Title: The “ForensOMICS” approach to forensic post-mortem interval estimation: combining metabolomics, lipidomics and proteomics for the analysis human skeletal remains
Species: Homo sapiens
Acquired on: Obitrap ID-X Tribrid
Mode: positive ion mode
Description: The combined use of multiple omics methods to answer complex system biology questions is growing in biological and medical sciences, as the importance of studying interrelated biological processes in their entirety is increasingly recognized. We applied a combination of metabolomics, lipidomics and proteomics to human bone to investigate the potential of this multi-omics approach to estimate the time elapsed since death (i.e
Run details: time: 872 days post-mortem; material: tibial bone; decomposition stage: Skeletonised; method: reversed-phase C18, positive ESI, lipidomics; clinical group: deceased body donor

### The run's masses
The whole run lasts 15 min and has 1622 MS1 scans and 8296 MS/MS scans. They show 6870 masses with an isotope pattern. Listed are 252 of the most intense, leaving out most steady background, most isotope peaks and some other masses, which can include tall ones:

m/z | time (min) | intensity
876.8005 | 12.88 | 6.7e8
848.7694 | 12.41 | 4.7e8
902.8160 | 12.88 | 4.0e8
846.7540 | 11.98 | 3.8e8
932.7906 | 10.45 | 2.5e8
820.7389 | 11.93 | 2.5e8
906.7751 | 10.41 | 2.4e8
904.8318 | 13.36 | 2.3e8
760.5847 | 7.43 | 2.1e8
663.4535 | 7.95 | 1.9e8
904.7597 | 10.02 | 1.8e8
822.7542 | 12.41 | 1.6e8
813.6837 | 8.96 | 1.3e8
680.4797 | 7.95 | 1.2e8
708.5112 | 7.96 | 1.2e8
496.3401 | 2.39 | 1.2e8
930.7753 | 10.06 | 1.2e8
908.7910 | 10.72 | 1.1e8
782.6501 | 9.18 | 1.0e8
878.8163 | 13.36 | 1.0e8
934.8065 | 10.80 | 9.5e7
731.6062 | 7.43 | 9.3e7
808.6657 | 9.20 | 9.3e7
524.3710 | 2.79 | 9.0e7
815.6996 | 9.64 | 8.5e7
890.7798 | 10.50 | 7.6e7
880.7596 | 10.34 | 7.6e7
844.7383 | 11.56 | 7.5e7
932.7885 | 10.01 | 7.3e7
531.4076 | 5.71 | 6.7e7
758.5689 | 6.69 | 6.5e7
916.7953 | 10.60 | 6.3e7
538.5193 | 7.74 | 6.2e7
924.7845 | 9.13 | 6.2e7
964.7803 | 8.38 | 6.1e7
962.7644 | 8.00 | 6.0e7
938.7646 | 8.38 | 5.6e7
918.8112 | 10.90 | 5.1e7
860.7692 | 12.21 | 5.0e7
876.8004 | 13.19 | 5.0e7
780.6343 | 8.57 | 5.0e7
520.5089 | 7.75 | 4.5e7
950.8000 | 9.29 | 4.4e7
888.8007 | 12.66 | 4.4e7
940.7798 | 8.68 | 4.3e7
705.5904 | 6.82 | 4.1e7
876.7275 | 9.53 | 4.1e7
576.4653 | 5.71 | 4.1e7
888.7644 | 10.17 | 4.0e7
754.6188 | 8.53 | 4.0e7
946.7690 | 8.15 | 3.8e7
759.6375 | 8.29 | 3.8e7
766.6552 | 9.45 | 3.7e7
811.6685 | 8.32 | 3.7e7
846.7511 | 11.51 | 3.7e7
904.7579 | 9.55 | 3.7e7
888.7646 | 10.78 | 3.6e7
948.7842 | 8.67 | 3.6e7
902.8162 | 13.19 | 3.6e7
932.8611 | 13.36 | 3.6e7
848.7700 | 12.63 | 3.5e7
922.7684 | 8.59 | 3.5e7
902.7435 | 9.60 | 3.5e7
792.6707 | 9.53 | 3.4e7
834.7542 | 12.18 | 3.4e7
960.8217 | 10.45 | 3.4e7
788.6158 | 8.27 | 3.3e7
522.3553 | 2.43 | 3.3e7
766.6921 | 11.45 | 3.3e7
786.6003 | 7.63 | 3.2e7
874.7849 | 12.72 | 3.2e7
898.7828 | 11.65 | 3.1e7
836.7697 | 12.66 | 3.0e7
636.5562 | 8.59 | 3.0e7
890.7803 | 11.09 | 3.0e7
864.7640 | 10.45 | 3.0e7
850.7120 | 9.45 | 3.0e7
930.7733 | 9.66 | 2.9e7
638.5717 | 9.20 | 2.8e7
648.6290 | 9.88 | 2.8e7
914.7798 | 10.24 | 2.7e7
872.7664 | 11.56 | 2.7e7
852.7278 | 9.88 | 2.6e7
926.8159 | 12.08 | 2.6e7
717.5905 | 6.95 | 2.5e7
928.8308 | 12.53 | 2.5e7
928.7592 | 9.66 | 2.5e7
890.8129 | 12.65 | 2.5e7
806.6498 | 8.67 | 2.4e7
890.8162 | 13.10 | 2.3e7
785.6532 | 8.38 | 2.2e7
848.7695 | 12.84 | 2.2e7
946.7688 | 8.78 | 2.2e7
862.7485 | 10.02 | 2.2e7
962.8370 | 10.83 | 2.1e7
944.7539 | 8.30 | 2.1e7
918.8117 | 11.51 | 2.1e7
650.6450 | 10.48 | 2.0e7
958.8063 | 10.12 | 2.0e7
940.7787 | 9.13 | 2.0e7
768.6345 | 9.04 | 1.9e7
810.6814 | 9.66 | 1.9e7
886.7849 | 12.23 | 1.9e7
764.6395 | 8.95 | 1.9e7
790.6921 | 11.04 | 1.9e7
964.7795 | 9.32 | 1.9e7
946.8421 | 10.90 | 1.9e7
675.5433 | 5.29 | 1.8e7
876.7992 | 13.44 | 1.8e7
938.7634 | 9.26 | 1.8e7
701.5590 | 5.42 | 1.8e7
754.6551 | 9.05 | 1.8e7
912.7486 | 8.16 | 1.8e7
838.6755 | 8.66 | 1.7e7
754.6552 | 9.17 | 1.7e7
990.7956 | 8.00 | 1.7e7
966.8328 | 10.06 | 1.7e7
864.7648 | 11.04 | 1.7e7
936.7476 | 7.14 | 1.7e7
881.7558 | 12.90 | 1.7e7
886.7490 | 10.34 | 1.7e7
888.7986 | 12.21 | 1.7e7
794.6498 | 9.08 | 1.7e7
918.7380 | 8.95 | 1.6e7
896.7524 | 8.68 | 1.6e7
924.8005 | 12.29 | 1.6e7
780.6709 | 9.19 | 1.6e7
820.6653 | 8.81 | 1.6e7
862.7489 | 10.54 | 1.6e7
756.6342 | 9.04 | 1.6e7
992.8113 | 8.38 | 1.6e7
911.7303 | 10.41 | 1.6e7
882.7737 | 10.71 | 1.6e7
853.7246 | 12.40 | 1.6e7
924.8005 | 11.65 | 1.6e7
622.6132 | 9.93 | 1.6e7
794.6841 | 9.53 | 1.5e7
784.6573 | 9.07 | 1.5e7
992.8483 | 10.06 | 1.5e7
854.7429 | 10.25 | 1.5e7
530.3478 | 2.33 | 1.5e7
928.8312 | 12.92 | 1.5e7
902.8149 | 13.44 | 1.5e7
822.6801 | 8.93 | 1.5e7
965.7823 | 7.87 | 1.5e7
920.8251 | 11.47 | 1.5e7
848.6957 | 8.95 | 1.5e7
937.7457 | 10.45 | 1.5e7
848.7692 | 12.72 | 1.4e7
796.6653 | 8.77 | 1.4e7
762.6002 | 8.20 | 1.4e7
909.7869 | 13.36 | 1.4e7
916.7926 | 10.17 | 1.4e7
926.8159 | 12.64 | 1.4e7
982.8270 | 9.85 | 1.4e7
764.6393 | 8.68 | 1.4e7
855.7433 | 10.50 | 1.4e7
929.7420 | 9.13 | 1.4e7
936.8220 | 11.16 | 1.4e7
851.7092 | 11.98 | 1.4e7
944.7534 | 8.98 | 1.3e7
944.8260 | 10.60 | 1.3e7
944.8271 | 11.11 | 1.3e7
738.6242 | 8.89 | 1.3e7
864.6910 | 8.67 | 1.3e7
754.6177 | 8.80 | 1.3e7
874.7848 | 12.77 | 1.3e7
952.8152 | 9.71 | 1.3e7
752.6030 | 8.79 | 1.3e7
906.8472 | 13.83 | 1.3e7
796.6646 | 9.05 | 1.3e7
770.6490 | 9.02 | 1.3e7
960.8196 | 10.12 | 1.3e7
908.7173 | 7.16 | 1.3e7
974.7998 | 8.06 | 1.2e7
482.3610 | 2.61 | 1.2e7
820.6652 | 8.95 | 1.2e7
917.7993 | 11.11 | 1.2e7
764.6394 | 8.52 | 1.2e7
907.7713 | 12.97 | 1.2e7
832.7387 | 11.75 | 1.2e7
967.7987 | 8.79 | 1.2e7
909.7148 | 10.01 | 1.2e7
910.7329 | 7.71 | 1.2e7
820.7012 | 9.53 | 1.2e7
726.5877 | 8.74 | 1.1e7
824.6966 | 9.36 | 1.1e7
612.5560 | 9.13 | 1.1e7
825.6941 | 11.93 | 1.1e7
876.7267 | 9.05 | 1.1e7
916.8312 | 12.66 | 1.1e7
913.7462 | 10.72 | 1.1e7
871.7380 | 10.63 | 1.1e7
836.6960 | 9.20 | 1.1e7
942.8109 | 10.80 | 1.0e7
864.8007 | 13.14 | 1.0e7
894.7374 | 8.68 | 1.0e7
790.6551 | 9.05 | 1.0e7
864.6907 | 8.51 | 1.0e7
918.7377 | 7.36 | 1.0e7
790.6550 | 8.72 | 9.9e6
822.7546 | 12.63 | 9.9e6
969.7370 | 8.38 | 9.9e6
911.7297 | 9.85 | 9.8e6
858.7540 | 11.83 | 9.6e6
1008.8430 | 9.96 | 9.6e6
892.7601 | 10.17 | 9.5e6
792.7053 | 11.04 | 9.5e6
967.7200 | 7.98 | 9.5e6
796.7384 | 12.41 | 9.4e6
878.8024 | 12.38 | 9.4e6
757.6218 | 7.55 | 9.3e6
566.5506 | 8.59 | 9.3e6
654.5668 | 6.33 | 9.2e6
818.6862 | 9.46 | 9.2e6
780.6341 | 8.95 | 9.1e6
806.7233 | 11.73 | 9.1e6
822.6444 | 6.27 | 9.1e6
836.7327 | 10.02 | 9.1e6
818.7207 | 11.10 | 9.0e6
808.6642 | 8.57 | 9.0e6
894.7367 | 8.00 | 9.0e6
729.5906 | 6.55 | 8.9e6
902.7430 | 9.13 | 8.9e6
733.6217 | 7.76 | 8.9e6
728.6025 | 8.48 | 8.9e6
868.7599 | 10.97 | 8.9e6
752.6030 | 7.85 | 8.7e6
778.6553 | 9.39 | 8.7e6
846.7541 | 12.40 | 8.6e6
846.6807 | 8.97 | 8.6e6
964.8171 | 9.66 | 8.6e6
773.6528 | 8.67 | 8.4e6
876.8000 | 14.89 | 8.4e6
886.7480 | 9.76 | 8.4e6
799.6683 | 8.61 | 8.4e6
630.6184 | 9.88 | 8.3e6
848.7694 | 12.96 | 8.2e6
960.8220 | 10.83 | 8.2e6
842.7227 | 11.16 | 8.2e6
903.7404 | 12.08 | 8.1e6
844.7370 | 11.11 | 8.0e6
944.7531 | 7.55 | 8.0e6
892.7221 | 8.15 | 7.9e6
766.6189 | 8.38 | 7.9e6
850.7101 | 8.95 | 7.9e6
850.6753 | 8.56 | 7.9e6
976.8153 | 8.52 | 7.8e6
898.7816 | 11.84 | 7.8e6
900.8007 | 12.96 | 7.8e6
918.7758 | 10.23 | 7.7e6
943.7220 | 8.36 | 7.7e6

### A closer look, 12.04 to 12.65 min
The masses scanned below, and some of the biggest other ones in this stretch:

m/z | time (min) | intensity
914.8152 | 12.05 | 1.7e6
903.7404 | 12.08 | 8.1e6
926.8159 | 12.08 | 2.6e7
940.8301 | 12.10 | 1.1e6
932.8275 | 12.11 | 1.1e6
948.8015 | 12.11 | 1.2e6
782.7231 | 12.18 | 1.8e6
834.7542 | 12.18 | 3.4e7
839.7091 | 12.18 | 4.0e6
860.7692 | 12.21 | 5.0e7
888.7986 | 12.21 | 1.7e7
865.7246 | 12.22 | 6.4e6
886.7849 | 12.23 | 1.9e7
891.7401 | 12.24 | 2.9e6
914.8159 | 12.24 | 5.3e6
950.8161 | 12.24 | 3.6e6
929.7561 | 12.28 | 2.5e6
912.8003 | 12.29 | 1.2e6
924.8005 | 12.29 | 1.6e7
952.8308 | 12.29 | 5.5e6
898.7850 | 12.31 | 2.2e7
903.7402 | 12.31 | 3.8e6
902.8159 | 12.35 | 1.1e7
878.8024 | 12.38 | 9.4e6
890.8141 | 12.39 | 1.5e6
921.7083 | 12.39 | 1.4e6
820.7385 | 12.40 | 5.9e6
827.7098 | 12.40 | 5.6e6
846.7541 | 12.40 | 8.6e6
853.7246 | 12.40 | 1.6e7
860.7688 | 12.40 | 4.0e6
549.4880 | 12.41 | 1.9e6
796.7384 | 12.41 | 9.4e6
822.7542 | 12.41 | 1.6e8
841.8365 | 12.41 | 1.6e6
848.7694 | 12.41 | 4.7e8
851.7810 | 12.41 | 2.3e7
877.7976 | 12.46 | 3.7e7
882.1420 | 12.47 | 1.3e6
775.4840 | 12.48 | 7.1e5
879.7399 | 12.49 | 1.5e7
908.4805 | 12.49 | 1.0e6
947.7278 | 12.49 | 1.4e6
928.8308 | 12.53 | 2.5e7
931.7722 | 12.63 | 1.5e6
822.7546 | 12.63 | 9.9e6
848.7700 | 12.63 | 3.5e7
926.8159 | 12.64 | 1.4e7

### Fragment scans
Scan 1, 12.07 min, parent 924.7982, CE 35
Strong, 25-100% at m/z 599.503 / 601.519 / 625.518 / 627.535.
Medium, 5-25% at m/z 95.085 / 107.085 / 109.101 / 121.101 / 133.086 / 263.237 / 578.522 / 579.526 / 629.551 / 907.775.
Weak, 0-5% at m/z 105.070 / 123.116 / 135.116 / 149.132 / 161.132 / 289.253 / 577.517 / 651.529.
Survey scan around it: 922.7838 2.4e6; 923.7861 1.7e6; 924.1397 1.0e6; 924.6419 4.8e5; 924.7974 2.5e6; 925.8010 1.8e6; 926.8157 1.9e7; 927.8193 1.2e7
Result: Lipid: TG 56:6 (C59H102O6, [M+NH4]+).
Peak formulas, by exact mass: m/z 95.085 C7H11+; m/z 107.085 C8H11+; m/z 109.101 C8H13+; m/z 123.116 C9H15+; m/z 161.132 C12H17+; m/z 263.237 C18H31O+; m/z 577.517 C37H69O4+; m/z 599.503 C39H67O4+; m/z 601.519 C39H69O4+; m/z 625.518 C41H69O4+; m/z 627.535 C41H71O4+; m/z 629.551 C41H73O4+; m/z 907.775 C59H103O6+ (loss of NH3)

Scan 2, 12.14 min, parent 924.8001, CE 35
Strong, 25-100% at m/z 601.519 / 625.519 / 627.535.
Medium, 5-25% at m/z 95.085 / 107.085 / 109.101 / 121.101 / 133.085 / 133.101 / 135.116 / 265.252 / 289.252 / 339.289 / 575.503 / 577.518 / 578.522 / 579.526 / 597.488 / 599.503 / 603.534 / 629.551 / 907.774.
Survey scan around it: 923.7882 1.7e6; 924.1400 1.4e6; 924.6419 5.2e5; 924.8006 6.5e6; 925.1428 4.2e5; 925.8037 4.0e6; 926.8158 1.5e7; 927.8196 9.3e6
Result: Lipid: TG 56:6 (C59H102O6, [M+NH4]+).
Peak formulas, by exact mass: m/z 95.085 C7H11+; m/z 107.085 C8H11+; m/z 109.101 C8H13+; m/z 265.252 C18H33O+; m/z 289.252 C20H33O+; m/z 339.289 C21H39O3+; m/z 575.503 C37H67O4+; m/z 577.518 C37H69O4+; m/z 597.488 C39H65O4+; m/z 599.503 C39H67O4+; m/z 601.519 C39H69O4+; m/z 603.534 C39H71O4+; m/z 625.519 C41H69O4+; m/z 627.535 C41H71O4+; m/z 629.551 C41H73O4+; m/z 907.774 C59H103O6+ (loss of NH3)

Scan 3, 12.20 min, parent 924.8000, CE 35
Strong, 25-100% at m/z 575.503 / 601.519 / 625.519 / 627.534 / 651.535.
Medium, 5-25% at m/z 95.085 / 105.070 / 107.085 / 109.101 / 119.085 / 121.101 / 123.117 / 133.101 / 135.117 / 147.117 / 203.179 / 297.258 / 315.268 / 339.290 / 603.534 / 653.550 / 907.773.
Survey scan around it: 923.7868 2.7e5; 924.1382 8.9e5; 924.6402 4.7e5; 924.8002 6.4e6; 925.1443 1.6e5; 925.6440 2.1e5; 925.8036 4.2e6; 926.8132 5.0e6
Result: Lipid: TG 56:6 (C59H102O6, [M+NH4]+).
Peak formulas, by exact mass: m/z 95.085 C7H11+; m/z 105.070 C8H9+; m/z 107.085 C8H11+; m/z 109.101 C8H13+; m/z 119.085 C9H11+; m/z 123.117 C9H15+; m/z 147.117 C11H15+; m/z 203.179 C15H23+; m/z 297.258 C22H33+; m/z 315.268 C22H35O+; m/z 339.290 C21H39O3+; m/z 575.503 C37H67O4+; m/z 601.519 C39H69O4+; m/z 603.534 C39H71O4+; m/z 625.519 C41H69O4+; m/z 627.534 C41H71O4+; m/z 651.535 C43H71O4+; m/z 653.550 C43H73O4+; m/z 907.773 C59H103O6+ (loss of NH3)

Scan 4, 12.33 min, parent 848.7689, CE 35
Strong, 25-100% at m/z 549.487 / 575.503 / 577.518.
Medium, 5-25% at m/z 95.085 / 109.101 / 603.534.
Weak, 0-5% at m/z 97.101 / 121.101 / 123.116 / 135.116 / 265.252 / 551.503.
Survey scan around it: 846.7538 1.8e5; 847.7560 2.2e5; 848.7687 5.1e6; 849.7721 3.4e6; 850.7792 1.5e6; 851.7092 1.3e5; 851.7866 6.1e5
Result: Lipid: TG 50:2 (C53H98O6, [M+NH4]+).
Peak formulas, by exact mass: m/z 95.085 C7H11+; m/z 109.101 C8H13+; m/z 549.487 C35H65O4+; m/z 575.503 C37H67O4+; m/z 577.518 C37H69O4+; m/z 603.534 C39H71O4+

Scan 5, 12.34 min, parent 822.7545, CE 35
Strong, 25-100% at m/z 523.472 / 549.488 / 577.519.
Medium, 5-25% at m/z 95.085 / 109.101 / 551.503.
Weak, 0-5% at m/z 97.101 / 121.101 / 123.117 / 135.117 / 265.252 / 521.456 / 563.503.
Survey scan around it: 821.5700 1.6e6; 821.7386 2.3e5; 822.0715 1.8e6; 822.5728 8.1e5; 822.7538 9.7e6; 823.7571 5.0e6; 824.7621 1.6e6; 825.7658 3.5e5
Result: [M+NH4]+ of TG 48:1, C51H96O6 (rule-based lipid annotation).
Peak formulas, by exact mass: m/z 95.085 C7H11+; m/z 109.101 C8H13+; m/z 523.472 C33H63O4+; m/z 549.488 C35H65O4+; m/z 551.503 C35H67O4+; m/z 577.519 C37H69O4+

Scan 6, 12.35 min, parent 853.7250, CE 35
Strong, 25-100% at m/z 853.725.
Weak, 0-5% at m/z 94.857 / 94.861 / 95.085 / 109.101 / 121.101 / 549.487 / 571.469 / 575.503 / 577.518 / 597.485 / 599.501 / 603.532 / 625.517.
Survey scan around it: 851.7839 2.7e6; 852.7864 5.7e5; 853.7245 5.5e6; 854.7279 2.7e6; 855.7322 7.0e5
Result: Elutes with scan 4, and the two masses fit one molecule, C53H98O6, as [M+NH4]+ there and [M+Na]+ here. That would make the ion C53H98NaO6+.
Peak formulas, by exact mass: m/z 95.085 C7H11+; m/z 109.101 C8H13+; m/z 549.487 C35H65O4+; m/z 575.503 C37H67O4+; m/z 597.485 C37H66NaO4+; m/z 625.517 C39H70NaO4+; m/z 853.725 C53H98NaO6+ precursor

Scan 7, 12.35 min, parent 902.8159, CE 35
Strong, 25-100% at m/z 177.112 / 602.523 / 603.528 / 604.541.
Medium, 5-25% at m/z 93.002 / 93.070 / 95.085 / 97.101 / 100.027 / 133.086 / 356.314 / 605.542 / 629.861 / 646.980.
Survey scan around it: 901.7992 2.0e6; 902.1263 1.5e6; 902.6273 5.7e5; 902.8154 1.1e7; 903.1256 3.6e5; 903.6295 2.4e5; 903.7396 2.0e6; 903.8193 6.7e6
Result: Ion formula C57H108NO6+; adduct and structure open. (p = 1.00). Likely class: Glycerolipids.
Peak formulas, by exact mass: m/z 93.070 C7H9+; m/z 95.085 C7H11+; m/z 97.101 C7H13+; m/z 356.314 C21H42NO3+; m/z 602.523 C39H70O4+•; m/z 604.541 C39H72O4+•

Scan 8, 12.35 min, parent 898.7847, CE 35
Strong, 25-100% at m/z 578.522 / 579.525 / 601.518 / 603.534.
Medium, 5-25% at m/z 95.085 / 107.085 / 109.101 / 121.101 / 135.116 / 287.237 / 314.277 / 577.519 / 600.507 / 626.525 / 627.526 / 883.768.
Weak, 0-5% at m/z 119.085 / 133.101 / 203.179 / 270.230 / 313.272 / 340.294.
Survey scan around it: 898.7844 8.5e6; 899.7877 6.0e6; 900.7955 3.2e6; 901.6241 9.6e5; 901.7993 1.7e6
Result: Likely formula C57H100O6 ([M+NH4]+, ion C57H104NO6+). (p = 0.95). Likely class: Glycerolipids.
Peak formulas, by exact mass: m/z 95.085 C7H11+; m/z 107.085 C8H11+; m/z 109.101 C8H13+; m/z 203.179 C15H23+; m/z 287.237 C20H31O+; m/z 313.272 C19H37O3+; m/z 577.519 C37H69O4+; m/z 601.518 C39H69O4+; m/z 603.534 C39H71O4+

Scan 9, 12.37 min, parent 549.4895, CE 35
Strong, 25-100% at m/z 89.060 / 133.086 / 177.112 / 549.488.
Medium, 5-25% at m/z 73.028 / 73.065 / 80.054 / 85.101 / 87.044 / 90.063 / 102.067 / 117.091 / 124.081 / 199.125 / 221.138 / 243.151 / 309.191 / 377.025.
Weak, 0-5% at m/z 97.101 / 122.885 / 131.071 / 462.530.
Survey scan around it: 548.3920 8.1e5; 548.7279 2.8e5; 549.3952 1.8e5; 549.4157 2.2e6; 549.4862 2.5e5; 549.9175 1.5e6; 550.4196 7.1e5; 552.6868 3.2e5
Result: Comes out with scan 4, which has this ion among its fragments, so it may be a piece broken off in the ion source. Going by this scan only: Fragments with one fitting formula: 117.091 C6H13O2+, 89.060 C4H9O2+, 87.044 C4H7O2+, 85.101 C6H13+, 73.065 C4H9O+, 73.028 C3H5O2+. Commonly read as 89.060 (polyethylene glycol unit), though other structures fit. No confident formula. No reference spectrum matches. The spectrum may be mixed.

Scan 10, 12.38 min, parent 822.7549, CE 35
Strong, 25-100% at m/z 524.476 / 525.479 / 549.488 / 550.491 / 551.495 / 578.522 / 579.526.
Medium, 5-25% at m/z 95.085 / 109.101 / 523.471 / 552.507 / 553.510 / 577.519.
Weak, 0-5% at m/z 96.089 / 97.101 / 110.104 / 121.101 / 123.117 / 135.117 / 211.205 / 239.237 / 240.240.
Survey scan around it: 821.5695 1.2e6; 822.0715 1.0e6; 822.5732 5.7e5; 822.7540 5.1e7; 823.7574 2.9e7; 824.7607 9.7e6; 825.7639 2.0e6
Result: Level 3: TG 48:1 | C51H96O6 | [M+NH4]+.
Peak formulas, by exact mass: m/z 95.085 C7H11+; m/z 97.101 C7H13+; m/z 109.101 C8H13+; m/z 523.471 C33H63O4+; m/z 549.488 C35H65O4+; m/z 577.519 C37H69O4+

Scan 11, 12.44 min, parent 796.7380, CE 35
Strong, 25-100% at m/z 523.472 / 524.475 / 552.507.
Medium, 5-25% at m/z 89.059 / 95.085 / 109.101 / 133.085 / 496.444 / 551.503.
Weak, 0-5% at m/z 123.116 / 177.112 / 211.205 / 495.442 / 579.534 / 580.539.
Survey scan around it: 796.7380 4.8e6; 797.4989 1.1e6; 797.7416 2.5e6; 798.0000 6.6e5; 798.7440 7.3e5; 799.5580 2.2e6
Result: Lipid: TG 46:0 (C49H94O6, [M+NH4]+).
Peak formulas, by exact mass: m/z 95.085 C7H11+; m/z 109.101 C8H13+; m/z 523.472 C33H63O4+; m/z 551.503 C35H67O4+

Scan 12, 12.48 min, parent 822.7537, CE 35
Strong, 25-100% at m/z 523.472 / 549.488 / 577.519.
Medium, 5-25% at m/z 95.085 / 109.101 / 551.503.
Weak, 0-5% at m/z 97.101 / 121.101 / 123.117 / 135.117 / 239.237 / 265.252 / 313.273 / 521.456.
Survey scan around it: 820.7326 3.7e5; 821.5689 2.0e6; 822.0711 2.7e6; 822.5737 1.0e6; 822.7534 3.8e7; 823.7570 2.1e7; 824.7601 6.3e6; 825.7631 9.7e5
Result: [M+NH4]+ of TG 48:1, C51H96O6 (rule-based lipid annotation).
Peak formulas, by exact mass: m/z 95.085 C7H11+; m/z 109.101 C8H13+; m/z 521.456 C33H61O4+; m/z 523.472 C33H63O4+; m/z 549.488 C35H65O4+; m/z 551.503 C35H67O4+; m/z 577.519 C37H69O4+

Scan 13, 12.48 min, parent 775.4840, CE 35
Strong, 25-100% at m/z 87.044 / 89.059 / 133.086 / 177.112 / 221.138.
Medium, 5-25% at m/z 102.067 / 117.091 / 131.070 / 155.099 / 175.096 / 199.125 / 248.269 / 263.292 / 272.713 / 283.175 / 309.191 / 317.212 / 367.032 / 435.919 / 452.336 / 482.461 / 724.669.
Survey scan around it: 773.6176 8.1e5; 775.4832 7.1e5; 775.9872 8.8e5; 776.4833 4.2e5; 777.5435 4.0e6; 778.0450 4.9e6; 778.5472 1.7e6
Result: Fragments with one fitting formula: 131.070 C6H11O3+, 117.091 C6H13O2+, 89.059 C4H9O2+, 87.044 C4H7O2+. Commonly read as 89.059 (polyethylene glycol unit), though other structures fit. No confident formula. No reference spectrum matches. The spectrum may be mixed.

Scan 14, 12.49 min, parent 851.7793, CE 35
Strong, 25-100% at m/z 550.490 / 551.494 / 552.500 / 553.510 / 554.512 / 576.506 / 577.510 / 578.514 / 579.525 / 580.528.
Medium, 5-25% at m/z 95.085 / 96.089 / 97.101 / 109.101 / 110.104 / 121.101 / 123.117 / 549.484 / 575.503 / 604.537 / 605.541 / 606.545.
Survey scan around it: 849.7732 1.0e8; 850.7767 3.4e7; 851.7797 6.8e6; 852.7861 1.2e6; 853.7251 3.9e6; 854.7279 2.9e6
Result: Ion formula C52H103N2O6+; adduct and structure open. This ion alone may not settle the call. (p = 0.92).
Peak formulas, by exact mass: m/z 95.085 C7H11+; m/z 97.101 C7H13+; m/z 109.101 C8H13+; m/z 123.117 C9H15+; m/z 549.484 C30H65N2O6+; m/z 552.500 C34H66NO4+; m/z 554.512 C34H68NO4+; m/z 578.514 C36H68NO4+; m/z 580.528 C36H70NO4+; m/z 606.545 C38H72NO4+

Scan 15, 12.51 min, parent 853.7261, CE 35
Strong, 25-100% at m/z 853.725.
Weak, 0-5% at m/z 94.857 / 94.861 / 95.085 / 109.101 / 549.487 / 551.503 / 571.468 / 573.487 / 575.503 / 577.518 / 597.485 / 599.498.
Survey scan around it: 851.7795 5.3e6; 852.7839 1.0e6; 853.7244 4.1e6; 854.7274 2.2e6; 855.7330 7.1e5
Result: Elutes with scan 4, and the two masses fit one molecule, C53H98O6, as [M+NH4]+ there and [M+Na]+ here. So this ion is probably C53H98NaO6+.
Peak formulas, by exact mass: m/z 95.085 C7H11+; m/z 109.101 C8H13+; m/z 551.503 C35H67O4+; m/z 575.503 C37H67O4+; m/z 597.485 C37H66NaO4+; m/z 599.498 C37H68NaO4+; m/z 853.725 C53H98NaO6+ precursor

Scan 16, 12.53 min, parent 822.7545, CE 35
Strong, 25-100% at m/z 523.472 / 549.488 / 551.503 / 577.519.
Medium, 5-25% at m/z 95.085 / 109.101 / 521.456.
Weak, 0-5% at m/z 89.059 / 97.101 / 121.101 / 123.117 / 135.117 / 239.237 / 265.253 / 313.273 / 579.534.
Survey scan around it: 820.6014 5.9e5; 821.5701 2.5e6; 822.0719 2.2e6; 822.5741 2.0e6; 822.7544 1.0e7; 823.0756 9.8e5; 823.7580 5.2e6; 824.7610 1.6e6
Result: Lipid: TG 48:1 (C51H96O6, [M+NH4]+).
Peak formulas, by exact mass: m/z 95.085 C7H11+; m/z 109.101 C8H13+; m/z 521.456 C33H61O4+; m/z 523.472 C33H63O4+; m/z 549.488 C35H65O4+; m/z 551.503 C35H67O4+; m/z 577.519 C37H69O4+; m/z 579.534 C37H71O4+

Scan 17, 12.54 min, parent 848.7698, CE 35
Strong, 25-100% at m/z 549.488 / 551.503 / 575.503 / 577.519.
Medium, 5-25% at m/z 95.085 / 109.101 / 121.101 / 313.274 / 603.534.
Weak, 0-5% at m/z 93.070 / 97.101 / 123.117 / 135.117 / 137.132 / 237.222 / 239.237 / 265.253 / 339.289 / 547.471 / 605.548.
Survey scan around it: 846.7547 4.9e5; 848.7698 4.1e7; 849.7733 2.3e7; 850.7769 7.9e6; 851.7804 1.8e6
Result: triacylglycerol; TG 50:2; C53H98O6; [M+NH4]+.
Peak formulas, by exact mass: m/z 95.085 C7H11+; m/z 97.101 C7H13+; m/z 109.101 C8H13+; m/z 123.117 C9H15+; m/z 313.274 C19H37O3+; m/z 547.471 C35H63O4+; m/z 549.488 C35H65O4+; m/z 551.503 C35H67O4+; m/z 575.503 C37H67O4+; m/z 577.519 C37H69O4+; m/z 603.534 C39H71O4+

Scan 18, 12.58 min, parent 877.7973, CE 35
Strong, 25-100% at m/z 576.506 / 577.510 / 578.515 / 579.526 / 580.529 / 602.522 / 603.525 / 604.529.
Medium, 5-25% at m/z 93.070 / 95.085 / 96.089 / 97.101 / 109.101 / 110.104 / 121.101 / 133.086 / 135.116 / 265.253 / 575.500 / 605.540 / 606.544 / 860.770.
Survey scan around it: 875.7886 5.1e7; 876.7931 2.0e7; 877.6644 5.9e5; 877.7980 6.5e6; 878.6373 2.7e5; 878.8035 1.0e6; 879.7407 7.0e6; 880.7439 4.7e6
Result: Ion formula C54H105N2O6+; adduct and structure open. This ion alone may not settle the call. (p = 0.96).
Peak formulas, by exact mass: m/z 93.070 C7H9+; m/z 95.085 C7H11+; m/z 97.101 C7H13+; m/z 109.101 C8H13+; m/z 265.253 C18H33O+; m/z 578.515 C36H68NO4+; m/z 580.529 C36H70NO4+; m/z 604.529 C38H70NO4+; m/z 606.544 C38H72NO4+; m/z 860.770 C54H102NO6+ (loss of NH3)

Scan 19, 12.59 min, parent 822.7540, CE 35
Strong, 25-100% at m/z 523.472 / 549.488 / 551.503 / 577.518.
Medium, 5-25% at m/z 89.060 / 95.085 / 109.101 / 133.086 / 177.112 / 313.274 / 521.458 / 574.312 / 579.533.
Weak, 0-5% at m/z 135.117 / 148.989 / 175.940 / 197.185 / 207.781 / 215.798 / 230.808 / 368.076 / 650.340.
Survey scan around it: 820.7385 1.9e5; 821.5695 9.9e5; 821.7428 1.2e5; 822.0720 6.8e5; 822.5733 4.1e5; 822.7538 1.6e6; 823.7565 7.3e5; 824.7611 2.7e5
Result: [M+NH4]+ of TG 48:1, C51H96O6 (rule-based lipid annotation).
Peak formulas, by exact mass: m/z 95.085 C7H11+; m/z 109.101 C8H13+; m/z 313.274 C19H37O3+; m/z 521.458 C33H61O4+; m/z 523.472 C33H63O4+; m/z 549.488 C35H65O4+; m/z 551.503 C35H67O4+; m/z 577.518 C37H69O4+; m/z 579.533 C37H71O4+

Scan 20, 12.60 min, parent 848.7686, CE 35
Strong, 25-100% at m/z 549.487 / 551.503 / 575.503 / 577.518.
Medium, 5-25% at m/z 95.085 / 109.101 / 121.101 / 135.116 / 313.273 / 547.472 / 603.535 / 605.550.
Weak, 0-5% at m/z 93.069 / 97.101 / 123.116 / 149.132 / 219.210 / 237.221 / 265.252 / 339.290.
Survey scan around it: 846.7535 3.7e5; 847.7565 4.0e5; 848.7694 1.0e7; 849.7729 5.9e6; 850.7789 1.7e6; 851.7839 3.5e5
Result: triacylglycerol; TG 50:2; C53H98O6; [M+NH4]+.
Peak formulas, by exact mass: m/z 95.085 C7H11+; m/z 109.101 C8H13+; m/z 265.252 C18H33O+; m/z 313.273 C19H37O3+; m/z 547.472 C35H63O4+; m/z 549.487 C35H65O4+; m/z 551.503 C35H67O4+; m/z 575.503 C37H67O4+; m/z 577.518 C37H69O4+; m/z 603.535 C39H71O4+; m/z 605.550 C39H73O4+

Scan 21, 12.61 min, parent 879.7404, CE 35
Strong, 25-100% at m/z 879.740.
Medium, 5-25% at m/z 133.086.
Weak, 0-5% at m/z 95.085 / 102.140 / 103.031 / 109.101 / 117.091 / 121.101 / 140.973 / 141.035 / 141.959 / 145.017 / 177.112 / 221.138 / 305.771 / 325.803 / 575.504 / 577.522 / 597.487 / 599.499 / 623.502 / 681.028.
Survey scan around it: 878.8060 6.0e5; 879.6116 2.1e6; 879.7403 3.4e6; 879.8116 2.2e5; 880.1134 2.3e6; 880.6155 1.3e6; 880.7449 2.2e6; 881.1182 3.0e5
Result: Best ion formula, uncertain: C55H100NaO6+.
Peak formulas, by exact mass: m/z 95.085 C7H11+; m/z 109.101 C8H13+; m/z 117.091 C6H13O2+; m/z 575.504 C37H67O4+; m/z 599.499 C37H68NaO4+; m/z 623.502 C39H68NaO4+; m/z 879.740 C55H100NaO6+ precursor

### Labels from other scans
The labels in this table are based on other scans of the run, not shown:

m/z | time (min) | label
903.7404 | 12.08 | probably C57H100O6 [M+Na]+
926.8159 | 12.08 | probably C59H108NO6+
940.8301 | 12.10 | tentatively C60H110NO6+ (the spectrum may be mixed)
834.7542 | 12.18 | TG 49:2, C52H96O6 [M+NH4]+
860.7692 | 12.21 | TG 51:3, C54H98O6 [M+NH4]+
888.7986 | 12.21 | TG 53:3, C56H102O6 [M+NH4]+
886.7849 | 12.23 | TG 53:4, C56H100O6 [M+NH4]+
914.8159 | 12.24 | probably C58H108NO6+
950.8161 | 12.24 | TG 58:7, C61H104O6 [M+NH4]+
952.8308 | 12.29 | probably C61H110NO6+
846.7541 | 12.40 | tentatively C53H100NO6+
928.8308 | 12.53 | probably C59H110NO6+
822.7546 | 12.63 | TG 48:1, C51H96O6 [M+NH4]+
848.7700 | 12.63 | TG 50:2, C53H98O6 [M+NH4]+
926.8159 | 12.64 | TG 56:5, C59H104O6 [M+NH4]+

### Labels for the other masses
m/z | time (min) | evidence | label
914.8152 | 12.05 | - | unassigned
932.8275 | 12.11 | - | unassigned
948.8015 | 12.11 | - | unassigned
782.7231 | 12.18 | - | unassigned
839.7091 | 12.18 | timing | probably [M+Na]+ of the molecule that gives 834.7542 (TG 49:2)
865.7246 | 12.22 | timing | probably [M+Na]+ of the molecule that gives 860.7692 (TG 51:3)
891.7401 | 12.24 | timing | probably [M+Na]+ of the molecule that gives 886.7849 (TG 53:4)
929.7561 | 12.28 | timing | probably [M+Na]+ of the molecule that gives 924.8005 (TG 56:6)
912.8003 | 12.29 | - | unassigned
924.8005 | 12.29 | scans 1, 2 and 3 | TG 56:6, C59H102O6 [M+NH4]+
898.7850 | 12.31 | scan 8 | probably C57H100O6 [M+NH4]+
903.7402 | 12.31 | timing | probably [M+Na]+ of the molecule that gives 898.7850 (C57H100O6)
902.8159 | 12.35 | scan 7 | C57H108NO6+
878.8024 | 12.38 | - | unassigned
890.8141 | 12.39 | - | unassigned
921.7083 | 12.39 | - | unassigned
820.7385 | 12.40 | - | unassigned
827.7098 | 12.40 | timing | probably [M+Na]+ of the molecule that gives 822.7542 (TG 48:1)
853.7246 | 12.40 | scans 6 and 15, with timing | probably [M+Na]+ of the molecule that gives 848.7694 (TG 50:2)
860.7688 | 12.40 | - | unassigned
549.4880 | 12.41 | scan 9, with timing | probably an in-source fragment of the molecule that gives 848.7694 (TG 50:2)
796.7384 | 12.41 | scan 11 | TG 46:0, C49H94O6 [M+NH4]+
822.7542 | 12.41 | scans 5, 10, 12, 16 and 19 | TG 48:1, C51H96O6 [M+NH4]+
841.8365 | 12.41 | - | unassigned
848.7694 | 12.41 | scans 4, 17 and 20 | TG 50:2, C53H98O6 [M+NH4]+
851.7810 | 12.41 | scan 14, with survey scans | probably an isotope peak of 848.7694, and not the ion that its scan alone suggests
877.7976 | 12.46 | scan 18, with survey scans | probably an isotope peak of 874.7849, and not the ion that its scan alone suggests
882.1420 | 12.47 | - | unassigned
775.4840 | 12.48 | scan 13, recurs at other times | unassigned (perhaps background, or a peak's tail)
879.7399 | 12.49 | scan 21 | tentatively C55H100NaO6+
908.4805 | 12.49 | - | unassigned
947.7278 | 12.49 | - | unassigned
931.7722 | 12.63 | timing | probably [M+Na]+ of the molecule that gives 926.8159 (TG 56:5)

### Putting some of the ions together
- At 12.18 min, 2 masses probably come from one molecule, TG 49:2 (C52H96O6): 834.7542 [M+NH4]+ and 839.7091 [M+Na]+.
- At 12.21 min, 2 masses probably come from one molecule, TG 51:3 (C54H98O6): 860.7692 [M+NH4]+ and 865.7246 [M+Na]+.
- At 12.23 min, 2 masses probably come from one molecule, TG 53:4 (C56H100O6): 886.7849 [M+NH4]+ and 891.7401 [M+Na]+.
- At 12.29 min, 2 masses probably come from one molecule, TG 56:6 (C59H102O6): 924.8005 [M+NH4]+ and 929.7561 [M+Na]+.
- At 12.31 min, 2 masses probably come from one molecule, C57H100O6: 898.7850 [M+NH4]+ and 903.7402 [M+Na]+.
- At 12.41 min, 3 masses probably come from one molecule, TG 50:2 (C53H98O6): 848.7694 [M+NH4]+, 853.7246 [M+Na]+ and 549.4880 fragment.
- At 12.41 min, 2 masses probably come from one molecule, TG 48:1 (C51H96O6): 822.7542 [M+NH4]+ and 827.7098 [M+Na]+.
- At 12.64 min, 2 masses probably come from one molecule, TG 56:5 (C59H104O6): 926.8159 [M+NH4]+ and 931.7722 [M+Na]+.